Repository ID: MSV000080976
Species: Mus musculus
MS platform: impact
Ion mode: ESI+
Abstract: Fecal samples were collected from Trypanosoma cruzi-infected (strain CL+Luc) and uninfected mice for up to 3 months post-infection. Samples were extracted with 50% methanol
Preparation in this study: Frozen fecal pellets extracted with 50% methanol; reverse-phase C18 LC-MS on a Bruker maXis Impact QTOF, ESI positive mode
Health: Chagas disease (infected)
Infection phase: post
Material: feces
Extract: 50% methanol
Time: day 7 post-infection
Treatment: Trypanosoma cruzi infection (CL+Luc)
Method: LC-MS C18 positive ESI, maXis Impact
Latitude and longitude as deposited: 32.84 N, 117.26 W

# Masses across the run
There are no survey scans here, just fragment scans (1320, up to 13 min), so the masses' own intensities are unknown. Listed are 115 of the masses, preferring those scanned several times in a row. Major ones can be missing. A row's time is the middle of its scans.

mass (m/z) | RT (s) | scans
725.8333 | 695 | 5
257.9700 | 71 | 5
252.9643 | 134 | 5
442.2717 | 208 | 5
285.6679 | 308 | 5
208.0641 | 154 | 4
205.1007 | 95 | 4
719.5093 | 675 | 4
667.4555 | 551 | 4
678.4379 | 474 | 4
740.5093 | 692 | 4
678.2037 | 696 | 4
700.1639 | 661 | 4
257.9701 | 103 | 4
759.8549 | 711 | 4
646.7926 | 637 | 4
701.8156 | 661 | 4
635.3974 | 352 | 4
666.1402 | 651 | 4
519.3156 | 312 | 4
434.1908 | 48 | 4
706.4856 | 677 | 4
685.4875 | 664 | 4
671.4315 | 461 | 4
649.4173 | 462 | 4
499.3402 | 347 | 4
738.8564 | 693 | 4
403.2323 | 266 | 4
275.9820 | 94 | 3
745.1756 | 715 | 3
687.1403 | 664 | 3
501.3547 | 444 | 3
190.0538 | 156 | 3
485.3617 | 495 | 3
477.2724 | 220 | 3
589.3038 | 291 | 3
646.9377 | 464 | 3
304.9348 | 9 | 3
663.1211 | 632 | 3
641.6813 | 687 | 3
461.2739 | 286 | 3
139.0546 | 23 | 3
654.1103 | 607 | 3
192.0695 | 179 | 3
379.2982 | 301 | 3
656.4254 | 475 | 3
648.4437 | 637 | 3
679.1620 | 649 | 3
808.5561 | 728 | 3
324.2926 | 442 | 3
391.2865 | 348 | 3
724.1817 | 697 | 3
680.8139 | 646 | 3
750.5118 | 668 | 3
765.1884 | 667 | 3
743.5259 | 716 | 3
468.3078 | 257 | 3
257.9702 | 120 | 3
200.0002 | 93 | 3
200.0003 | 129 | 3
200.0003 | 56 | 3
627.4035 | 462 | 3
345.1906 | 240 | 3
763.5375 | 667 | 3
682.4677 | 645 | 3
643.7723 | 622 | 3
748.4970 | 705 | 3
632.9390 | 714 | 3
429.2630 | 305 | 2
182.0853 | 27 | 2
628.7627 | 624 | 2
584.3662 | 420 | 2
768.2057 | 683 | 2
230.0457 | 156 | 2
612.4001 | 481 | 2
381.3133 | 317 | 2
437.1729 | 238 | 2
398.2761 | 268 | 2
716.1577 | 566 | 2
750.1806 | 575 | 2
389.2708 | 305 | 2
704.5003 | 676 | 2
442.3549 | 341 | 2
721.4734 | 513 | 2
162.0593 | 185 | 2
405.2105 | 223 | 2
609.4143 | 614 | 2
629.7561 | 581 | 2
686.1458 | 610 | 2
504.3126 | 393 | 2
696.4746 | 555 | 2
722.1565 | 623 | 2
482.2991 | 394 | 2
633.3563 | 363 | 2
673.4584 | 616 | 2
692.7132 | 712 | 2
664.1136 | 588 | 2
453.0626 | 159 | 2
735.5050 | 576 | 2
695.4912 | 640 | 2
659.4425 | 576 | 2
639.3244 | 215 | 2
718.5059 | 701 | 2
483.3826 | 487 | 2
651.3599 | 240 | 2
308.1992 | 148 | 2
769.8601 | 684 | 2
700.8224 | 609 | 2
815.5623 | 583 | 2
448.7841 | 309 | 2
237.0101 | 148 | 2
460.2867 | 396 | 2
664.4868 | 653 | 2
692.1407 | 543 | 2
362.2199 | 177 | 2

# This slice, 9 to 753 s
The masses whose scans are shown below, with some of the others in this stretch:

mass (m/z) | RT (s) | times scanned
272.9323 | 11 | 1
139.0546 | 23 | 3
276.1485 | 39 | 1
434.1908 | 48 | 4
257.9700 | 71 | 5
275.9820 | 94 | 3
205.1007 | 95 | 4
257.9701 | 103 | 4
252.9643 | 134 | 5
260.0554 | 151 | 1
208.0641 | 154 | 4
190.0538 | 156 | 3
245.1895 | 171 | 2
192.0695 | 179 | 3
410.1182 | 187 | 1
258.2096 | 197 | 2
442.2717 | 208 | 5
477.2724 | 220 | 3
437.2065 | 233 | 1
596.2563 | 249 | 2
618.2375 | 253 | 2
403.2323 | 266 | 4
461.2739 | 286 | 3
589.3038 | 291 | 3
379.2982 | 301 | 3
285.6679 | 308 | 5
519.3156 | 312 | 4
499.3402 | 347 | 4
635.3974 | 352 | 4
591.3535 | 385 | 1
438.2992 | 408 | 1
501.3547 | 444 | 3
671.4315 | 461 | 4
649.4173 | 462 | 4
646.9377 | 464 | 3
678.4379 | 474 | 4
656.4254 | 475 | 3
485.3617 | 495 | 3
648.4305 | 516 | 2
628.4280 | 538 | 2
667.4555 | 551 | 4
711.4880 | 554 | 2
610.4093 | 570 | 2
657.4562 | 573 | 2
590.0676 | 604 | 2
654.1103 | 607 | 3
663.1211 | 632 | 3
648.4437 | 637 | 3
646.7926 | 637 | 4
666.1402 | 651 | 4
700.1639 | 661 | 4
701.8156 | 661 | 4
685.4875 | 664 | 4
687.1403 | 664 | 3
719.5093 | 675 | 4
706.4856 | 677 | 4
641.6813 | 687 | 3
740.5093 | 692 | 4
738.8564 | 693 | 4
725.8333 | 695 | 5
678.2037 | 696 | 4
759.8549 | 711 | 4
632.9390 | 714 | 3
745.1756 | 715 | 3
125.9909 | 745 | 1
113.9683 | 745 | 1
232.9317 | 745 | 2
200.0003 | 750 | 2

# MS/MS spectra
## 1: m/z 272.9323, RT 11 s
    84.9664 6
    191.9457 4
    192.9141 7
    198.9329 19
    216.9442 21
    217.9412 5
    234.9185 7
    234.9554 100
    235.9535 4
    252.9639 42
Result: Likely inorganic or metal-containing ion.

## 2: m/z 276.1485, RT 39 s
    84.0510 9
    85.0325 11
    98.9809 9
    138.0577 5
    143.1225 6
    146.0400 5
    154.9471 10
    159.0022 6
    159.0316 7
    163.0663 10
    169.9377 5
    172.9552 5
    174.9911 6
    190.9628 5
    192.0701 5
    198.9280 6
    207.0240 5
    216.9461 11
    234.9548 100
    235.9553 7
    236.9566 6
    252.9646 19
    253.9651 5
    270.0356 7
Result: Likely inorganic or metal-containing ion. This scan alone may not settle the call.

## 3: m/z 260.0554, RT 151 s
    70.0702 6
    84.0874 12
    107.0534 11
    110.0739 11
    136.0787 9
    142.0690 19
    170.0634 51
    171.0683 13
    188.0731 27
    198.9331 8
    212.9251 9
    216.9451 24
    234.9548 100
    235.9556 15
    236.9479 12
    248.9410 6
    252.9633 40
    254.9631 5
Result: Probably not a sample metabolite as such: iron adduct ion, FeC7H19NO4Na+.

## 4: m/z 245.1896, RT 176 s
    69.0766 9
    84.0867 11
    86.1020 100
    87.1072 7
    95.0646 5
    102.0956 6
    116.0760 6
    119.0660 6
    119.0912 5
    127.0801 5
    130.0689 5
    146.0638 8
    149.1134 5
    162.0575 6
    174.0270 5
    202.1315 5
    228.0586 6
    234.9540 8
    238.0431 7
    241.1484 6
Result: Best ion formula, uncertain: C12H25N2O3+. This scan alone may not settle the call. Some main peaks are unassigned, so the spectrum may be mixed.

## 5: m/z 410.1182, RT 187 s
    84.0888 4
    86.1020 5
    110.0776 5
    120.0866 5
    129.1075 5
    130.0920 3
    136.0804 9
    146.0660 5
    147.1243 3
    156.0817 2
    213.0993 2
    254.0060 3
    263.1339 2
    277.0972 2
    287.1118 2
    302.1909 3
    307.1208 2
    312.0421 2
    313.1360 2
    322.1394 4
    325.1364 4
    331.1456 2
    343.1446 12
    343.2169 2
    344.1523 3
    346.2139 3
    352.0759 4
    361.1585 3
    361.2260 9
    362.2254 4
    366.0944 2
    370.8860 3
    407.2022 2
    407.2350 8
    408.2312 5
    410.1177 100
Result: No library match. No formula scored well. By mass alone: 156.0817 C11H10N+, 147.1243 C5H15N4O+.

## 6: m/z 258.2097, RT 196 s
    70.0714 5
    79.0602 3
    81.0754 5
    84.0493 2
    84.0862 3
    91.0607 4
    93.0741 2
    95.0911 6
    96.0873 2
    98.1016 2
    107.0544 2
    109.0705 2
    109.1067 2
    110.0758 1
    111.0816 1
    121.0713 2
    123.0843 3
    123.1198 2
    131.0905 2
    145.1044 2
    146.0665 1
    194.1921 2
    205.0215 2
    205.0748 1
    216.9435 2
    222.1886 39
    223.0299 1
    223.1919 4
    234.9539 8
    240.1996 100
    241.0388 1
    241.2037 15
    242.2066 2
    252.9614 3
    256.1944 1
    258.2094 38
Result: Likely formula C14H27NO3 ([M+H]+, ion C14H28NO3+).
Peak assignments: 222.1886 C14H24NO+ (2 H2O lost); 240.1996 C14H26NO2+ (H2O lost); 258.2094 C14H28NO3+ (precursor)
Structure candidates for C14H27NO3 [M+H]+, most likely first: CC1NC(CCCCCCCC(=O)O)CCC1O, p=0.12; other, p=0.88

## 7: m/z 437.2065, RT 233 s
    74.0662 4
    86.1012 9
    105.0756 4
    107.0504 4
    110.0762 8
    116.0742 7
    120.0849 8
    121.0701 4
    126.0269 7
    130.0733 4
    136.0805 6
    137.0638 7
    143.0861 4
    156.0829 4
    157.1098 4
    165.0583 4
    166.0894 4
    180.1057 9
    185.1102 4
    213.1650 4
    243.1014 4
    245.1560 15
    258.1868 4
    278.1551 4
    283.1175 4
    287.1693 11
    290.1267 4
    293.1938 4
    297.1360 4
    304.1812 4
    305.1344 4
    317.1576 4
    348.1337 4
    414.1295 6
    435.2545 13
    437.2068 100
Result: Likely formula C23H30N2O5 ([M+Na]+, ion C23H30N2NaO5+). Likely class: Phenols. Another ion of the same compound would help confirm this.
Peak assignments: 107.0504 C7H7O+; 143.0861 C11H11+; 156.0829 C11H10N+; 213.1650 C16H21+; 245.1560 C16H21O2+; 293.1938 C21H25O+; 317.1576 C22H21O2+; 437.2068 C23H30N2NaO5+ (precursor)

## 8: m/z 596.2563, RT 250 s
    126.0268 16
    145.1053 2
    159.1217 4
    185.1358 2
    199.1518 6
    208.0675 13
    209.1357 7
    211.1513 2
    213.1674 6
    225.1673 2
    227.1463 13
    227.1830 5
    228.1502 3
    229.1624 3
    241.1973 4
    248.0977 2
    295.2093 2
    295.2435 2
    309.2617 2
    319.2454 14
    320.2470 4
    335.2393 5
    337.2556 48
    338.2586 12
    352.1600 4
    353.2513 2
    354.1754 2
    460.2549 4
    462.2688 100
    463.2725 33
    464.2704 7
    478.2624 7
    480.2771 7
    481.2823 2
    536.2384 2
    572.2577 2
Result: Composition C26H46NO10S2+; not identified further. Likely class: Steroids and steroid derivatives.
Peak assignments: 199.1518 C12H23S+; 213.1674 C13H25S+

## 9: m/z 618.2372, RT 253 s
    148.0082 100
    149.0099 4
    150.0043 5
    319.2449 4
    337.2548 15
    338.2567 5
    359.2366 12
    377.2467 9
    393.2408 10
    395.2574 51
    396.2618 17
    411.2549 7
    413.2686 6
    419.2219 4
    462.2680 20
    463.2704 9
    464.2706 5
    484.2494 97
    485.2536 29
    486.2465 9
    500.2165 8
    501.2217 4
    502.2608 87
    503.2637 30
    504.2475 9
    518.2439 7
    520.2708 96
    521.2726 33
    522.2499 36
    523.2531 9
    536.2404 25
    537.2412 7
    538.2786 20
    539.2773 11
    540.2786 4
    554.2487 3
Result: Tentatively 3-Sulfocholyltaurine, CC(CCC(=O)NCCS(=O)(=O)O)C1CCC2C3C(O)CC4CC(OS(=O)(=O)O)CCC4(C)C3CC(O)C12C or a related isomer (C26H45NO10S2, [M+Na]+). Likely class: Steroids and steroid derivatives.
Peak assignments: 148.0082 C4H6NO3S+
Structure candidates for C26H45NO10S2 [M+Na]+, most likely first: 3-Sulfocholyltaurine, CC(CCC(=O)NCCS(=O)(=O)O)C1CCC2C3C(O)CC4CC(OS(=O)(=O)O)CCC4(C)C3CC(O)C12C, p=0.13; CC(CCC(=O)NCCS(=O)(=O)O)C1CCC2C3C(OS(=O)(=O)O)CC4CC(O)CCC4(C)C3CC(O)C12C, p=0.09; CC(CCC(=O)NCCS(=O)(=O)O)C1CCC2C3C(OS(=O)(=O)O)C(O)C4CC(O)CCC4(C)C3CCC12C, p=0.07; other, p=0.71

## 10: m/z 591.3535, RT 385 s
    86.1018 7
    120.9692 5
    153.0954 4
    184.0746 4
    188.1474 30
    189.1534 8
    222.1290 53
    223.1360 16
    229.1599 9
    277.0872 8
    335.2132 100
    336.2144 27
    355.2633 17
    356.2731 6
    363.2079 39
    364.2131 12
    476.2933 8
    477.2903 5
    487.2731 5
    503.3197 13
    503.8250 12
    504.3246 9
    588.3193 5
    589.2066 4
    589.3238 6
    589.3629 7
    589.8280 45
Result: Best ion formula, uncertain: C34H47N4O5+.
Peak assignments: 222.1290 C16H16N+; 223.1360 C13H19O3+; 229.1599 C16H21O+; 277.0872 C18H13O3+; 335.2132 C22H27N2O+; 356.2731 C22H34N3O+; 476.2933 C29H38N3O3+; 487.2731 C29H35N4O3+; 504.3246 C31H42N3O3+ (C3H5NO2 lost)

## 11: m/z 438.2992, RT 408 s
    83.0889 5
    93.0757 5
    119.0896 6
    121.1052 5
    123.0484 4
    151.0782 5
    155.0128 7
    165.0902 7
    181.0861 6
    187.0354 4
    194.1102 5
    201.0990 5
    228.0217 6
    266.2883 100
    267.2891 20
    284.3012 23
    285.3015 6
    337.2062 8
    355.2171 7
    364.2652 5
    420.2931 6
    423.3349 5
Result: Likely formula C21H44NO6P ([M+H]+, ion C21H45NO6P+). Likely class: Glycerophospholipids.
Peak assignments: 181.0861 C10H13O3+; 266.2883 C18H36N+; 364.2652 C18H39NO4P+ (C3H6O2 lost); 420.2931 C21H43NO5P+ (H2O lost)

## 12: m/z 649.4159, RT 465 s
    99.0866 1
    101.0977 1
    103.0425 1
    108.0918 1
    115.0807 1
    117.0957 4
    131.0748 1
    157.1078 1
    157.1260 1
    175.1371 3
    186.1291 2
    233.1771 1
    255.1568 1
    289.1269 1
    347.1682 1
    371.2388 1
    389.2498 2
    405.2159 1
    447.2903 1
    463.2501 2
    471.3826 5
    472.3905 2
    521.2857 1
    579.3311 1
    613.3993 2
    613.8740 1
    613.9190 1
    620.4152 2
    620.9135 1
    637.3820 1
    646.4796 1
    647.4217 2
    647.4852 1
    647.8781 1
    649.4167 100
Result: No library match. No formula scored well. Mass differences fit 2 H2O to 613.3993. By mass alone: 101.0977 C6H13O+.

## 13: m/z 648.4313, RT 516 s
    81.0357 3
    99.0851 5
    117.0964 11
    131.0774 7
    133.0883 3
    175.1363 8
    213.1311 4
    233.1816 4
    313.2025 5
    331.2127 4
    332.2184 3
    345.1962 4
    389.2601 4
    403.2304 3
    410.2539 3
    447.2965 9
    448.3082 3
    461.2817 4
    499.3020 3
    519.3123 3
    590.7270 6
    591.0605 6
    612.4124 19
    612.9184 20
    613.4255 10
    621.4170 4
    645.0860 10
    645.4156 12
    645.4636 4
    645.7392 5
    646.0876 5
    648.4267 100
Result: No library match. No formula scored well. Mass differences fit HCN to 621.4170, 2 H2O to 612.4124.

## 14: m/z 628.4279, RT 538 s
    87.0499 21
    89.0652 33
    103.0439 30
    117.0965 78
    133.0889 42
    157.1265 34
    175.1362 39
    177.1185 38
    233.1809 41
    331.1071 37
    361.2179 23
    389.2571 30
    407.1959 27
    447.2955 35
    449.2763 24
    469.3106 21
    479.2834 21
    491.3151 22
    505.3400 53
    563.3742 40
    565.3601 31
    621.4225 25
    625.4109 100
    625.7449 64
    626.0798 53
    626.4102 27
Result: Likely siloxane background ion. This scan alone may not settle the call.

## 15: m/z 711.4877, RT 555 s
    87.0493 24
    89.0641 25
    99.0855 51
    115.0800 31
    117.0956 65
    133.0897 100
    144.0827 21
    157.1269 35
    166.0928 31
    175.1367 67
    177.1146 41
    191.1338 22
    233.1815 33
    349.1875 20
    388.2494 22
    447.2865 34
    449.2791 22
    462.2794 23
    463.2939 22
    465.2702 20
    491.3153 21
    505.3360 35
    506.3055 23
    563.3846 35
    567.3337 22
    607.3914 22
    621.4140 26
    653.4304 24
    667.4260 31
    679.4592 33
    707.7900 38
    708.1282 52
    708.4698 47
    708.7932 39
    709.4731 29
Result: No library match. No formula scored well. Mass differences fit CH4O to 679.4592. By mass alone: 144.0827 C10H10N+.

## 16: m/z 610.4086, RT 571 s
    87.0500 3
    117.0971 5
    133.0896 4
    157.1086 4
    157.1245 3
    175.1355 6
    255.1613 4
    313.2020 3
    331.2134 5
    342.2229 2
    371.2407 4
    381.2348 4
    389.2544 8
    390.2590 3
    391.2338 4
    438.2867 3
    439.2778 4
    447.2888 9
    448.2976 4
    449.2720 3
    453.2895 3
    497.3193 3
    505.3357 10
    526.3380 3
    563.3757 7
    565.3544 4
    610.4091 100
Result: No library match. No formula scored well. Mass differences fit C2H7N to 565.3544. By mass alone: 157.1245 C9H17O2+.

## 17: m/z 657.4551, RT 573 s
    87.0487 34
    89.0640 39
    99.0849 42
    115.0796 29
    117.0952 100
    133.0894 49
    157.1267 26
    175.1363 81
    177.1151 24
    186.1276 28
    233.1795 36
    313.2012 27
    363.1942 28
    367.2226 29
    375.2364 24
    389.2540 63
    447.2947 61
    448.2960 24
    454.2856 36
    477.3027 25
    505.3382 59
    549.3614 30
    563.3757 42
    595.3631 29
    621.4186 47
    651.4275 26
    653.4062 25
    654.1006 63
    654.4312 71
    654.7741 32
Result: Best ion formula, uncertain: C34H66NaO10+. The call may need more than this one scan. Some main peaks are unassigned, so the spectrum may be mixed.

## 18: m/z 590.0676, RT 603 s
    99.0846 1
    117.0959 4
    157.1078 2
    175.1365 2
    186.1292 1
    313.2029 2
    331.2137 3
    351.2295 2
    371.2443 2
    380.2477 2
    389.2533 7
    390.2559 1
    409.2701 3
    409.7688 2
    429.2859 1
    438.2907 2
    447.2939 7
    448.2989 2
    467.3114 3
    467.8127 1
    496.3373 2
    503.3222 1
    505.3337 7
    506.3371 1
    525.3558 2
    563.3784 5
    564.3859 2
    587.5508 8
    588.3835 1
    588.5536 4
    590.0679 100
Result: Likely inorganic or metal-containing ion. This scan alone may not settle the call.

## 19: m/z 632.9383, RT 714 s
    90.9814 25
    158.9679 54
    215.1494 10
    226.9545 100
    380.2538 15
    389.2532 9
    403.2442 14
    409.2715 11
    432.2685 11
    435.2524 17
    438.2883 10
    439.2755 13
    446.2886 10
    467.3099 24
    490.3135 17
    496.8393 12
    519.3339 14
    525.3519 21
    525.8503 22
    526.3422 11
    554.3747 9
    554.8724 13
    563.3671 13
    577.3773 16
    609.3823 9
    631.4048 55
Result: Likely inorganic or metal-containing ion. This scan alone may not settle the call.

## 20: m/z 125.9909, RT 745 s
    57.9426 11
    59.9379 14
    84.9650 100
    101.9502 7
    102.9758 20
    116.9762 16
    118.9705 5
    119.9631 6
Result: Likely inorganic or metal-containing ion.

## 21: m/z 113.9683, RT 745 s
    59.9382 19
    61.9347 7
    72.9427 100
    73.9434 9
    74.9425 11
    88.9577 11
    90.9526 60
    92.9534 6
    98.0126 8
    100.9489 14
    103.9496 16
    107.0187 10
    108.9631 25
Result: Likely inorganic or metal-containing ion.

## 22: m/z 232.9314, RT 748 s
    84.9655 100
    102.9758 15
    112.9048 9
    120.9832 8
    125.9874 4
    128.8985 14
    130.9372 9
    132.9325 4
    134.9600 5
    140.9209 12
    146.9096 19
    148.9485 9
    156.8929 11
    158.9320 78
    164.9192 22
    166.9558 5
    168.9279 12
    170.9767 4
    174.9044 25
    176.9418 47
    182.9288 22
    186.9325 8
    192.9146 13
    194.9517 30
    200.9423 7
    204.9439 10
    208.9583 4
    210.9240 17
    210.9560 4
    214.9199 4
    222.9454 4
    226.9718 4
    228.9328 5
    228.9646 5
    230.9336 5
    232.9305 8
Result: Likely inorganic or metal-containing ion.

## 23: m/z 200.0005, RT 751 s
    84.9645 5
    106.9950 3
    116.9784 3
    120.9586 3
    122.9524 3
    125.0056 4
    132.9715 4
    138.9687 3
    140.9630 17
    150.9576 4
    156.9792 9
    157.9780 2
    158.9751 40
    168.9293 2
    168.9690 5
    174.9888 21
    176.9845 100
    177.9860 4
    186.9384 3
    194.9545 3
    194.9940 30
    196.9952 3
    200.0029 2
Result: Likely inorganic or metal-containing ion.

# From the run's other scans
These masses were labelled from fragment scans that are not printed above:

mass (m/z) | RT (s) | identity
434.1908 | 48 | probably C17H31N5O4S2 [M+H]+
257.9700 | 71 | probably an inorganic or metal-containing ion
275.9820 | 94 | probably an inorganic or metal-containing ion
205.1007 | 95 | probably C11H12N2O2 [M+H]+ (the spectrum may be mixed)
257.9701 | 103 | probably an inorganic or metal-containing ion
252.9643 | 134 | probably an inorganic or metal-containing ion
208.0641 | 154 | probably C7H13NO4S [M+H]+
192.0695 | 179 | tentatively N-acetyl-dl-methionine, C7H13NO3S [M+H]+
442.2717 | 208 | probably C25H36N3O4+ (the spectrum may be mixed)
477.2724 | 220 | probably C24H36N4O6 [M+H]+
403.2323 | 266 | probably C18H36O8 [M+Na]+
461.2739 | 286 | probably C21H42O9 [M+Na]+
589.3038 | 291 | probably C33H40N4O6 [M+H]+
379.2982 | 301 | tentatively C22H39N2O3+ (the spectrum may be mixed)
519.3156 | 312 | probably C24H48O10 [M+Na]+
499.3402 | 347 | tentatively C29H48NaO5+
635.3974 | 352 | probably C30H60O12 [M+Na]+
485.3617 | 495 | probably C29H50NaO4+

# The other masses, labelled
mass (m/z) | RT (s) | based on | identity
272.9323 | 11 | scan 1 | probably an inorganic or metal-containing ion
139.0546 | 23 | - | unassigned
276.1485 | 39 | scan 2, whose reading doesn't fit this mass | unassigned
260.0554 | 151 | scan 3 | probably an iron adduct ion
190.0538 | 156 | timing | probably [M+H-H2O]+ of the molecule that gives 208.0641 (C7H13NO4S)
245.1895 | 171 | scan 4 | tentatively C12H25N2O3+ (the spectrum may be mixed)
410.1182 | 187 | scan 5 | unassigned
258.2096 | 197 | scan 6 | probably C14H27NO3 [M+H]+
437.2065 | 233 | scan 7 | probably C23H30N2O5 [M+Na]+
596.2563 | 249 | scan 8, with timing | probably [M+H]+ of the molecule that gives 618.2375 (tentatively 3-Sulfocholyltaurine or an isomer)
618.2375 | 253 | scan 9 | tentatively 3-Sulfocholyltaurine or an isomer, C26H45NO10S2 [M+Na]+
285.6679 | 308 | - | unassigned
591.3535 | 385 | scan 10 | tentatively C34H47N4O5+
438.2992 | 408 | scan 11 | probably C21H44NO6P [M+H]+
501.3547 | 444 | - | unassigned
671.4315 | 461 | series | likely an ethoxylated polymer, one of a series with steps of C2H4O
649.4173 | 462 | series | likely an ethoxylated polymer, one of a series with steps of C2H4O
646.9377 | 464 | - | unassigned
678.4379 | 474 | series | likely an ethoxylated polymer, one of a series with steps of C2H4O
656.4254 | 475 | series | likely an ethoxylated polymer, one of a series with steps of C2H4O
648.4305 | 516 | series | likely an ethoxylated polymer, one of a series with steps of C2H4O
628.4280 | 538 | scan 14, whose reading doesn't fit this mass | unassigned
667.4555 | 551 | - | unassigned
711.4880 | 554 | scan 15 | unassigned
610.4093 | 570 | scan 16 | unassigned
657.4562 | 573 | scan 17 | tentatively C34H66NaO10+ (the spectrum may be mixed), in a PEG-type series, so probably a contaminant
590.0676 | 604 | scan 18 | probably an inorganic or metal-containing ion
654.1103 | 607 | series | likely an ethoxylated polymer, one of a series with steps of C2H4O
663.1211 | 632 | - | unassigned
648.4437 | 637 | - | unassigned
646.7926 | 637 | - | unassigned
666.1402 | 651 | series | likely an ethoxylated polymer, one of a series with steps of C2H4O
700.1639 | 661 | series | likely an ethoxylated polymer, one of a series with steps of C2H4O
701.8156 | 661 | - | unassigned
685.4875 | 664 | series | likely an ethoxylated polymer, one of a series with steps of C2H4O
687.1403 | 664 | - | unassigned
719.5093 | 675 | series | likely an ethoxylated polymer, one of a series with steps of C2H4O
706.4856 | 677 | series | likely an ethoxylated polymer, one of a series with steps of C2H4O
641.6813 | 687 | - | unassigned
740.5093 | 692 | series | likely an ethoxylated polymer, one of a series with steps of C2H4O
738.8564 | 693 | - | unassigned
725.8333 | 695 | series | likely an ethoxylated polymer, one of a series with steps of C2H4O
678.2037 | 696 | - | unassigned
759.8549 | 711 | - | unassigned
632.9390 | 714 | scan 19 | probably an inorganic or metal-containing ion
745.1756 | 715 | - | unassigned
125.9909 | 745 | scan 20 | probably an inorganic or metal-containing ion
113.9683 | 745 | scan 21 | probably an inorganic or metal-containing ion
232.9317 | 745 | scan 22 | probably an inorganic or metal-containing ion
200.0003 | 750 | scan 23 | probably an inorganic or metal-containing ion

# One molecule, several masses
- At 154 s, 2 masses probably come from one molecule, C7H13NO4S: 208.0641 [M+H]+ and 190.0538 [M+H-H2O]+.
- At 253 s, 2 masses probably come from one molecule, tentatively 3-Sulfocholyltaurine or an isomer (C26H45NO10S2): 618.2375 [M+Na]+ and 596.2563 [M+H]+.